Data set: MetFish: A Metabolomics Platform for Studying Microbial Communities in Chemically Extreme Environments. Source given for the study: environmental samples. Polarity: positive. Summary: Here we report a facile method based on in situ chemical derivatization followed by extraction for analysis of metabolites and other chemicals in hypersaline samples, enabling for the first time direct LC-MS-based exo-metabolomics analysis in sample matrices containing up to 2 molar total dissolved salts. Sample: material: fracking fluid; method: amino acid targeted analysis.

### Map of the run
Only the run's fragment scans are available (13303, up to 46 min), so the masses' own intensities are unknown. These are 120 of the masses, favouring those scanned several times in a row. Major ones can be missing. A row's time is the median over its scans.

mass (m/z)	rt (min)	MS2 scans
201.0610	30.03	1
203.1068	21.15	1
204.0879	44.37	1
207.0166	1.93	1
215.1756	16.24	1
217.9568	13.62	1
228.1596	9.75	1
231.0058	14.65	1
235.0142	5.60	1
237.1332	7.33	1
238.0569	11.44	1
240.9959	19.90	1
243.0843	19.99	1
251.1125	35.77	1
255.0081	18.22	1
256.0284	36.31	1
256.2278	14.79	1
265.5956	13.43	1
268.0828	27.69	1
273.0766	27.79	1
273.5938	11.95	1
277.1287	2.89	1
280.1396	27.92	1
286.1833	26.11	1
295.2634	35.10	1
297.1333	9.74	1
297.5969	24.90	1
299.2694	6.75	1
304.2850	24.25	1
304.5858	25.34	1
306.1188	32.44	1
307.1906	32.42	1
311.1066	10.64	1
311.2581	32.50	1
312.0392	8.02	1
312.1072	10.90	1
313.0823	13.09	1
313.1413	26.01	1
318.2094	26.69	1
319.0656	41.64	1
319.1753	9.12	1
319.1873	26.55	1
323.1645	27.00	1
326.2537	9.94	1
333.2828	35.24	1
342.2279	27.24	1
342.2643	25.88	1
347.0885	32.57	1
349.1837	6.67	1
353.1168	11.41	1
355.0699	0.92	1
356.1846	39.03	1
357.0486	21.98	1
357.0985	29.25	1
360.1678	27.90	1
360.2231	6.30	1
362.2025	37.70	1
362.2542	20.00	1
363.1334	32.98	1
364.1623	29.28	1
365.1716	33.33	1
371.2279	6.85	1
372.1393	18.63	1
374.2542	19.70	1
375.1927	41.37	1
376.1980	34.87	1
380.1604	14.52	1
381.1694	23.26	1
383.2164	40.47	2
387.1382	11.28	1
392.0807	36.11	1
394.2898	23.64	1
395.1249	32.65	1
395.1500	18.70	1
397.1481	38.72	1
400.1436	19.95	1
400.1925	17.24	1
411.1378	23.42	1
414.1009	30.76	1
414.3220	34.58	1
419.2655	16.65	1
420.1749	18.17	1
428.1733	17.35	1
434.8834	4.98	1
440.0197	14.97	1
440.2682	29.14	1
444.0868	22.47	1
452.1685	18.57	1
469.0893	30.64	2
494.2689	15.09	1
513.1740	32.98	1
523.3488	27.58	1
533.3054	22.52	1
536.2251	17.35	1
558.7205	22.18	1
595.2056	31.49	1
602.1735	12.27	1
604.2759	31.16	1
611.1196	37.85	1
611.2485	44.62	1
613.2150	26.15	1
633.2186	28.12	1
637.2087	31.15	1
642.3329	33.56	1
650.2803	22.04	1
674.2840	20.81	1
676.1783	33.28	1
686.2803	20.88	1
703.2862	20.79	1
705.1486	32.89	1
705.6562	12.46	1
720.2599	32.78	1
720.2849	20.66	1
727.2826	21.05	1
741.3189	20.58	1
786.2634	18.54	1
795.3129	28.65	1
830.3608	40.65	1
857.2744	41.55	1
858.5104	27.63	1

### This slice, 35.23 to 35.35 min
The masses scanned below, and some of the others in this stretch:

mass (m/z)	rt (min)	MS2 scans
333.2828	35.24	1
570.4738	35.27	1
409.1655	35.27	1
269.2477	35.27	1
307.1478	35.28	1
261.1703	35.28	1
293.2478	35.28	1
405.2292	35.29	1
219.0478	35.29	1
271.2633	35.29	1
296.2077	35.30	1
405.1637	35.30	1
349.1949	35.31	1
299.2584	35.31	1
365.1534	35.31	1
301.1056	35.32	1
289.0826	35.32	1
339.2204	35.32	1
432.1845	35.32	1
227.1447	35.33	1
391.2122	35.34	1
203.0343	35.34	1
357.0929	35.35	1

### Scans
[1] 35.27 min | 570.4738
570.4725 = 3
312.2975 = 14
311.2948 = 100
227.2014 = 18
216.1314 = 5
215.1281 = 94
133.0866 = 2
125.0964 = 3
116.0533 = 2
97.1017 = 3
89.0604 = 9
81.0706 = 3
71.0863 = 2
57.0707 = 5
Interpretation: Ion formula probably C33H64NO6+. The call may need more than this one scan.
Annotated peaks: 57.0707 = C4H9+; 215.1281 = C11H19O4+; 227.2014 = C14H27O2+; 311.2948 = C20H39O2+; 570.4725 = C33H64NO6+ precursor

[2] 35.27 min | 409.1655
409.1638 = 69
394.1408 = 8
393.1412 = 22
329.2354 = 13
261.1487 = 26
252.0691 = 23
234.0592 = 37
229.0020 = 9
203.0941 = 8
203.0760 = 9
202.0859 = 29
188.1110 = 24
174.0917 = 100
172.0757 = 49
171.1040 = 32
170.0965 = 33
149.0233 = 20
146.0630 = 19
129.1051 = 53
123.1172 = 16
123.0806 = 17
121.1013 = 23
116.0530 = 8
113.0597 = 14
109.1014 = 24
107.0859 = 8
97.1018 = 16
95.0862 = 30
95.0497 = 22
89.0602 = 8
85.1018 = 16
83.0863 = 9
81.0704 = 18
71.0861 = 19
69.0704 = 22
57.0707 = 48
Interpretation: Low-mass fragments fit 123.1172 C9H15+, 121.1013 C9H13+, 109.1014 C8H13+, 107.0859 C8H11+, 97.1018 C7H13+, 95.0862 C7H11+, 95.0497 C6H7O+, 89.0602 C4H9O2+, 85.1018 C6H13+, 83.0863 C6H11+, 81.0704 C6H9+, 71.0861 C5H11+, 69.0704 C5H9+, 57.0707 C4H9+. No formula scored well. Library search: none.

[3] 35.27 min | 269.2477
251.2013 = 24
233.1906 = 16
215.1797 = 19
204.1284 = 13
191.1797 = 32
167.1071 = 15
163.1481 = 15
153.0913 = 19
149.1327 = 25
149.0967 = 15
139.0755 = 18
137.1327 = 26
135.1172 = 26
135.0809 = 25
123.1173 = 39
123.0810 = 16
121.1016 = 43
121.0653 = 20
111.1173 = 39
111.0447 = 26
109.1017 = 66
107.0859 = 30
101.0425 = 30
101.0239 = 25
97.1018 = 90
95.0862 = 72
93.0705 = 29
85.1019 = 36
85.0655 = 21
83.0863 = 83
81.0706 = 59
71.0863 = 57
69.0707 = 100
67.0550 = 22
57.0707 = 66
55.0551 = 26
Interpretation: Ion formula C17H33O2+; adduct and structure open.
Annotated peaks: 55.0551 = C4H7+; 57.0707 = C4H9+; 67.0550 = C5H7+; 69.0707 = C5H9+; 71.0863 = C5H11+ (C12H22O2 lost); 81.0706 = C6H9+ (C11H24O2 lost); 83.0863 = C6H11+ (C11H22O2 lost); 85.0655 = C5H9O+ (C12H24O lost); 85.1019 = C6H13+ (C11H20O2 lost); 93.0705 = C7H9+; 95.0862 = C7H11+ (C10H22O2 lost); 97.1018 = C7H13+ (C10H20O2 lost); 107.0859 = C8H11+; 109.1017 = C8H13+ (C9H20O2 lost); 111.1173 = C8H15+ (C9H18O2 lost); 121.1016 = C9H13+; 123.0810 = C8H11O+; 123.1173 = C9H15+ (C8H18O2 lost); 135.1172 = C10H15+; 137.1327 = C10H17+ (C7H16O2 lost); 191.1797 = C14H23+

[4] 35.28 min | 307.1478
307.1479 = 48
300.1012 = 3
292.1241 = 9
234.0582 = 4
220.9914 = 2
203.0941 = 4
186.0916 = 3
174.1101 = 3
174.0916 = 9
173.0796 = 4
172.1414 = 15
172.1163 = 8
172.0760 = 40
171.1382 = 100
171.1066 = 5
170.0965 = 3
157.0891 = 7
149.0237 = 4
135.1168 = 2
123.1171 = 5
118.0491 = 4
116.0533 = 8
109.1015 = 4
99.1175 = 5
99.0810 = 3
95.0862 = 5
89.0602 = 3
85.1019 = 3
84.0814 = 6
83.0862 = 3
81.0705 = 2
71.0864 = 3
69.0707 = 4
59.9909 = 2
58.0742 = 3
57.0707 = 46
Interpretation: Ion formula probably C16H23N2O2S+. The call may need more than this one scan.
Annotated peaks: 57.0707 = C4H9+; 69.0707 = C5H9+; 84.0814 = C5H10N+; 95.0862 = C7H11+; 99.1175 = C7H15+; 109.1015 = C8H13+ (C8H10N2O2S lost); 116.0533 = C5H10NS+ (C11H13NO2 lost); 123.1171 = C9H15+ (C7H8N2O2S lost); 171.1382 = C10H19O2+ (C6H4N2S lost); 172.0760 = C11H10NO+ (C5H13NOS lost); 172.1163 = C9H18NS+ (C7H5NO2 lost); 307.1479 = C16H23N2O2S+ precursor

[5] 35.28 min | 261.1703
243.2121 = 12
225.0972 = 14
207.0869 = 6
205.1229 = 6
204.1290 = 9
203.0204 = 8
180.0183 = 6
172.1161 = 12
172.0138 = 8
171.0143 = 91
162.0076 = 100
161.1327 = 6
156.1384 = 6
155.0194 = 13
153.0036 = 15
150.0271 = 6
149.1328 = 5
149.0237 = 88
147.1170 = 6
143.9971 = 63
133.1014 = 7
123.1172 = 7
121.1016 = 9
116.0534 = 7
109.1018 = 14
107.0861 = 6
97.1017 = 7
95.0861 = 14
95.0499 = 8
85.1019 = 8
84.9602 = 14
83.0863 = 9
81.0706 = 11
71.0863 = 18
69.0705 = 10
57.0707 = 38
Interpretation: Low-mass fragments fit 123.1172 C9H15+, 109.1018 C8H13+, 97.1017 C7H13+, 95.0861 C7H11+, 85.1019 C6H13+, 83.0863 C6H11+, 81.0706 C6H9+, 71.0863 C5H11+, 69.0705 C5H9+, 57.0707 C4H9+. No formula scored well. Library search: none.

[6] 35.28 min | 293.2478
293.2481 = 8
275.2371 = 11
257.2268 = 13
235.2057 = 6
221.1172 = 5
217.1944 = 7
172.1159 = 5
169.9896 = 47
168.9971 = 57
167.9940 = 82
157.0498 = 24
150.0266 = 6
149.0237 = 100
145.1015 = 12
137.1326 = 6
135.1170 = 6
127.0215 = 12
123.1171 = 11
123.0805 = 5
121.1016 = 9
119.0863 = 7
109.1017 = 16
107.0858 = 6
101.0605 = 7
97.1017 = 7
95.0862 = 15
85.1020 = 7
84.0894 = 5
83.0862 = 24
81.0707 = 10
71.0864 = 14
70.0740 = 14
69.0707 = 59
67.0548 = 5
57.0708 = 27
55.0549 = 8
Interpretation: Ion formula C19H33O2+; adduct and structure open. Much of the strong signal is not assigned to this ion.

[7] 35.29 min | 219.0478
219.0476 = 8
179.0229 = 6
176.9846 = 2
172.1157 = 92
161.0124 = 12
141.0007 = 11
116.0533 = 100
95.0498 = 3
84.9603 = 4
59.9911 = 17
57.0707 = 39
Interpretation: Ion formula probably C12H11O2S+. This ion alone may not settle the call. Much of the strong signal is not assigned to this ion.

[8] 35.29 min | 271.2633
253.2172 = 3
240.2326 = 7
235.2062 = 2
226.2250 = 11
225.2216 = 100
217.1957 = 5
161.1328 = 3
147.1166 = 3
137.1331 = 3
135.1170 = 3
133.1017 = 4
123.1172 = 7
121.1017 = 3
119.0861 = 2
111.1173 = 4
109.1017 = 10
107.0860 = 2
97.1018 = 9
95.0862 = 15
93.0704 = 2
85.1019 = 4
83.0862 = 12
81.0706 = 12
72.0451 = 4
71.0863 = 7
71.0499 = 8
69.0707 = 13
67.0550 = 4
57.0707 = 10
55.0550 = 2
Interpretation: Likely formula C17H34O2 ([M+H]+, ion C17H35O2+).
Annotated peaks: 57.0707 = C4H9+; 67.0550 = C5H7+; 69.0707 = C5H9+; 71.0499 = C4H7O+; 71.0863 = C5H11+; 81.0706 = C6H9+; 83.0862 = C6H11+ (C11H24O2 lost); 85.1019 = C6H13+ (C11H22O2 lost); 95.0862 = C7H11+; 97.1018 = C7H13+ (C10H22O2 lost); 109.1017 = C8H13+; 111.1173 = C8H15+ (C9H20O2 lost); 123.1172 = C9H15+; 225.2216 = C15H29O+ (C2H6O lost)

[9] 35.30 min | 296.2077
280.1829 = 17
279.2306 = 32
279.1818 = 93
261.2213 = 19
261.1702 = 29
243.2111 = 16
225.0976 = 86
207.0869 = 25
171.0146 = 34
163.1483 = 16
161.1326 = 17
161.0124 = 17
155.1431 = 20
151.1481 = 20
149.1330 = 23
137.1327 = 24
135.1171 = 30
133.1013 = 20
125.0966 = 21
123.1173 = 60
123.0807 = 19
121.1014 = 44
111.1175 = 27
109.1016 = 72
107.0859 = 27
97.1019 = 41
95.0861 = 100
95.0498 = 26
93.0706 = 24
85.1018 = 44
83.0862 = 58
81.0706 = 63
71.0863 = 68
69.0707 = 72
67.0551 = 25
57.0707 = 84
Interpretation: Precursor loses NH3 to 279.1818. Low-mass fragments fit 95.0861 C7H11+, 95.0498 C6H7O+, 93.0706 C7H9+, 85.1018 C6H13+, 83.0862 C6H11+, 81.0706 C6H9+, 71.0863 C5H11+, 69.0707 C5H9+, 67.0551 C5H7+, 57.0707 C4H9+. No formula scored well. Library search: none.

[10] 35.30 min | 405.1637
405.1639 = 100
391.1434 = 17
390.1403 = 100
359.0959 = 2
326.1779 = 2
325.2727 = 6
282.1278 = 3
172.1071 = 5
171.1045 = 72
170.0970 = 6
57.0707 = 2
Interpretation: Likely formula C24H24N2O2S ([M+H]+, ion C24H25N2O2S+). Class: Naphthalenes.
Annotated peaks: 390.1403 = C23H22N2O2S+•; 405.1639 = C24H25N2O2S+ precursor
Chance of each structure for C24H24N2O2S [M+H]+: CN(C)c1cccc2c(S(=O)(=O)c3cccc4c(N(C)C)cccc34)cccc12 (0.46); Cc1ccc(C)n1-c1ccc(S(=O)(=O)c2ccc(-n3c(C)ccc3C)cc2)cc1 (0.05); CN(C)c1cccc2cc(S(=O)(=O)c3cccc4c(N(C)C)cccc34)ccc12 (0.03); other (0.46)

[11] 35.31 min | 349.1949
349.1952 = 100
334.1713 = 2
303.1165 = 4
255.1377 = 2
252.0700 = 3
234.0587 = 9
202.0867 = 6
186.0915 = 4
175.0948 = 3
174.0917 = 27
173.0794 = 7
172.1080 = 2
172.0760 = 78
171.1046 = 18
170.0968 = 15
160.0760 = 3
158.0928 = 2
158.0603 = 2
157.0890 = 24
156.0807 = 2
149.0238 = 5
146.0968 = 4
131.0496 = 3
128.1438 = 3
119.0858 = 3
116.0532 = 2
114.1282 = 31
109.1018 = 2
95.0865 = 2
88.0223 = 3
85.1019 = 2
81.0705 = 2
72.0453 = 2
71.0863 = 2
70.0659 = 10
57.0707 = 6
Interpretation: Likely formula C19H28N2O2S ([M+H]+, ion C19H29N2O2S+). Class: Naphthalenes.
Annotated peaks: 57.0707 = C4H9+; 70.0659 = C4H8N+; 114.1282 = C7H16N+; 128.1438 = C8H18N+; 146.0968 = C10H12N+; 157.0890 = C11H11N+•; 172.0760 = C11H10NO+ (C8H19NOS lost); 186.0915 = C12H12NO+ (C7H17NOS lost); 202.0867 = C12H12NO2+ (C7H17NS lost); 234.0587 = C12H12NO2S+ (C7H17N lost); 349.1952 = C19H29N2O2S+ precursor
Chance of each structure for C19H28N2O2S [M+H]+: CCCCN(CCC)S(=O)(=O)c1cccc2c(N(C)C)cccc12 (in silico) (0.14); 5-(dimethylamino)-N-hexyl-N-methylnaphthalene-1-sulfonamide, CCCCCCN(C)S(=O)(=O)c1cccc2c(N(C)C)cccc12 (0.06); CCCCCCCNS(=O)(=O)c1cccc2c(N(C)C)cccc12 (in silico) (0.04); other (0.76)

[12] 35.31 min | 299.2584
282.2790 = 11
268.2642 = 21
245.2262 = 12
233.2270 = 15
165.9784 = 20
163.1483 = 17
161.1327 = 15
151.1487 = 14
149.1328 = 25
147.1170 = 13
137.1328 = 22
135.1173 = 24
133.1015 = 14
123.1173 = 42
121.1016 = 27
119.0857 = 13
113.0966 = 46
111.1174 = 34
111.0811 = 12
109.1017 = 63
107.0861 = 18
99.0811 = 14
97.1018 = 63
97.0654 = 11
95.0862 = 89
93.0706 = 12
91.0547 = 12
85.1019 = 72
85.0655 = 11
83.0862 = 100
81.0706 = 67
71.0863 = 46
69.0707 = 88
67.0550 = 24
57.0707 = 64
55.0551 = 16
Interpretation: Ion formula C18H35O3+; adduct and structure open.
Annotated peaks: 55.0551 = C4H7+; 57.0707 = C4H9+; 67.0550 = C5H7+; 69.0707 = C5H9+; 71.0863 = C5H11+; 81.0706 = C6H9+; 83.0862 = C6H11+; 85.0655 = C5H9O+; 85.1019 = C6H13+; 91.0547 = C7H7+; 93.0706 = C7H9+; 95.0862 = C7H11+; 97.0654 = C6H9O+; 97.1018 = C7H13+; 99.0811 = C6H11O+; 107.0861 = C8H11+; 109.1017 = C8H13+ (C10H22O3 lost); 111.0811 = C7H11O+ (C11H24O2 lost); 111.1174 = C8H15+ (C10H20O3 lost); 113.0966 = C7H13O+ (C11H22O2 lost); 119.0857 = C9H11+; 121.1016 = C9H13+; 123.1173 = C9H15+ (C9H20O3 lost); 133.1015 = C10H13+; 135.1173 = C10H15+; 137.1328 = C10H17+ (C8H18O3 lost); 147.1170 = C11H15+; 149.1328 = C11H17+; 151.1487 = C11H19+ (C7H16O3 lost); 161.1327 = C12H17+; 163.1483 = C12H19+; 233.2270 = C17H29+

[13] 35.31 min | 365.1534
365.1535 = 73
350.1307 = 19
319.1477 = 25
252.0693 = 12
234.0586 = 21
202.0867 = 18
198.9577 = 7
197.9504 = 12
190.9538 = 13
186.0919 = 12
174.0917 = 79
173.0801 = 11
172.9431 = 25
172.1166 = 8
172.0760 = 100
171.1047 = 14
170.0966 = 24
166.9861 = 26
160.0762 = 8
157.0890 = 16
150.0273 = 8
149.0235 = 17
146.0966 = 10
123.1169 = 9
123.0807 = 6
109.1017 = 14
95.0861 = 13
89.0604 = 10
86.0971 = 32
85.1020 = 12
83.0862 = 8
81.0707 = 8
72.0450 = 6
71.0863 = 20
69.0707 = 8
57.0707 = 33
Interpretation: Tentatively CC(C)CC(NS(=O)(=O)c1cccc2c(N(C)C)cccc12)C(=O)O or a related isomer (C18H24N2O4S, [M+H]+).
Annotated peaks: 57.0707 = C4H9+; 69.0707 = C5H9+; 71.0863 = C5H11+; 72.0450 = C3H6NO+; 81.0707 = C6H9+; 83.0862 = C6H11+; 85.1020 = C6H13+; 86.0971 = C5H12N+; 95.0861 = C7H11+; 109.1017 = C8H13+; 123.0807 = C8H11O+; 123.1169 = C9H15+; 146.0966 = C10H12N+; 149.0235 = C8H5O3+; 157.0890 = C11H11N+•; 160.0762 = C10H10NO+; 172.0760 = C11H10NO+ (C7H15NO3S lost); 172.1166 = C9H18NS+ (C9H7NO4 lost); 186.0919 = C12H12NO+ (C6H13NO3S lost); 202.0867 = C12H12NO2+ (C6H13NO2S lost); 234.0586 = C12H12NO2S+ (C6H13NO2 lost); 252.0693 = C12H14NO3S+ (C6H11NO lost); 350.1307 = C17H22N2O4S+•; 365.1535 = C18H25N2O4S+ precursor
Chance of each structure for C18H24N2O4S [M+H]+: CC(C)CC(NS(=O)(=O)c1cccc2c(N(C)C)cccc12)C(=O)O (0.05); CCC(C)C(NS(=O)(=O)c1cccc2c(N(C)C)cccc12)C(=O)O (0.05); other (0.90)

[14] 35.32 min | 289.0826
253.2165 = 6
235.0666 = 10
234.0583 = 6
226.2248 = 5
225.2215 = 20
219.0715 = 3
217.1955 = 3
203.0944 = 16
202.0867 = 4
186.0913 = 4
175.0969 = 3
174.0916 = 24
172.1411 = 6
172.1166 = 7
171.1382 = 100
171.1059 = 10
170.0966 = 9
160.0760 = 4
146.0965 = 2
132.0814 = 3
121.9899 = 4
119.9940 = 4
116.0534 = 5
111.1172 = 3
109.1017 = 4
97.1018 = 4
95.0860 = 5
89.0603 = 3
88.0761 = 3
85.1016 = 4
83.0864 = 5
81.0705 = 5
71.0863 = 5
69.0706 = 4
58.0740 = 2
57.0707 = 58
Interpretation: Low-mass fragments fit 71.0863 C5H11+, 57.0707 C4H9+. No formula scored well. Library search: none.

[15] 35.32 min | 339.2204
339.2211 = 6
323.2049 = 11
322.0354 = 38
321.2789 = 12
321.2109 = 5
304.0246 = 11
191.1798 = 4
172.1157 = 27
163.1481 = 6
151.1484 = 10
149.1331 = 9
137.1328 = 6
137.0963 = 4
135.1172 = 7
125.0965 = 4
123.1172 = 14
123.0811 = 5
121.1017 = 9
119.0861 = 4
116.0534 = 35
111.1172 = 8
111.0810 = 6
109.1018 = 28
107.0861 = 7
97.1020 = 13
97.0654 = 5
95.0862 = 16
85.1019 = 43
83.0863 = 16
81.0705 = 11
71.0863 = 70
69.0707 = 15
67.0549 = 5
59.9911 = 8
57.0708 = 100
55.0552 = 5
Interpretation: Low-mass fragments fit 151.1484 C11H19+, 149.1331 C11H17+, 137.1328 C10H17+, 135.1172 C10H15+, 123.1172 C9H15+, 121.1017 C9H13+, 111.1172 C8H15+, 111.0810 C7H11O+, 109.1018 C8H13+, 107.0861 C8H11+, 97.1020 C7H13+, 95.0862 C7H11+, 85.1019 C6H13+, 83.0863 C6H11+, 81.0705 C6H9+, 71.0863 C5H11+, 69.0707 C5H9+, 57.0708 C4H9+. Tentative formulas, best first: C17H31N4OS+, score 0.35; C16H35O5S+, score 0.14. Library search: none.

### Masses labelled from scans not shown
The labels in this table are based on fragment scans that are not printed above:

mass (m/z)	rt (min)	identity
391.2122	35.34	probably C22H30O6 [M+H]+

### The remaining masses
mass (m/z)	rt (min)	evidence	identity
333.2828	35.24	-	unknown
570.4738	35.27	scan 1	tentatively C33H64NO6+
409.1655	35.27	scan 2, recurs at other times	unknown (perhaps background, or a peak's tail)
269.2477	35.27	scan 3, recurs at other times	C17H33O2+ (perhaps background, or a peak's tail)
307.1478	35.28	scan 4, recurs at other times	tentatively C16H23N2O2S+ (perhaps background, or a peak's tail)
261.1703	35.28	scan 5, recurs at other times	unknown (perhaps background, or a peak's tail)
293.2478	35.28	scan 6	probably C19H33O2+ (the spectrum may be mixed)
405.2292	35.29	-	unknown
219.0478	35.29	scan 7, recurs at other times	tentatively C12H11O2S+ (the spectrum may be mixed) (perhaps background, or a peak's tail)
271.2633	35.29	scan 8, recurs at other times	probably C17H34O2 [M+H]+ (perhaps background, or a peak's tail)
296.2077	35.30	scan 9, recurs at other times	unknown (perhaps background, or a peak's tail)
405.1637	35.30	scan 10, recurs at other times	probably C24H24N2O2S [M+H]+ (perhaps background, or a peak's tail)
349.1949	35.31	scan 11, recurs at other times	probably C19H28N2O2S [M+H]+ (perhaps background, or a peak's tail)
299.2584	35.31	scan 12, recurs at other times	C18H35O3+ (perhaps background, or a peak's tail)
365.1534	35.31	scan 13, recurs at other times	tentatively CC(C)CC(NS(=O)(=O)c1cccc2c(N(C)C)cccc12)C(=O)O or an isomer, C18H24N2O4S [M+H]+ (perhaps background, or a peak's tail)
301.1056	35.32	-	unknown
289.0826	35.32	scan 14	unknown
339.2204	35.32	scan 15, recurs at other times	unknown (perhaps background, or a peak's tail)
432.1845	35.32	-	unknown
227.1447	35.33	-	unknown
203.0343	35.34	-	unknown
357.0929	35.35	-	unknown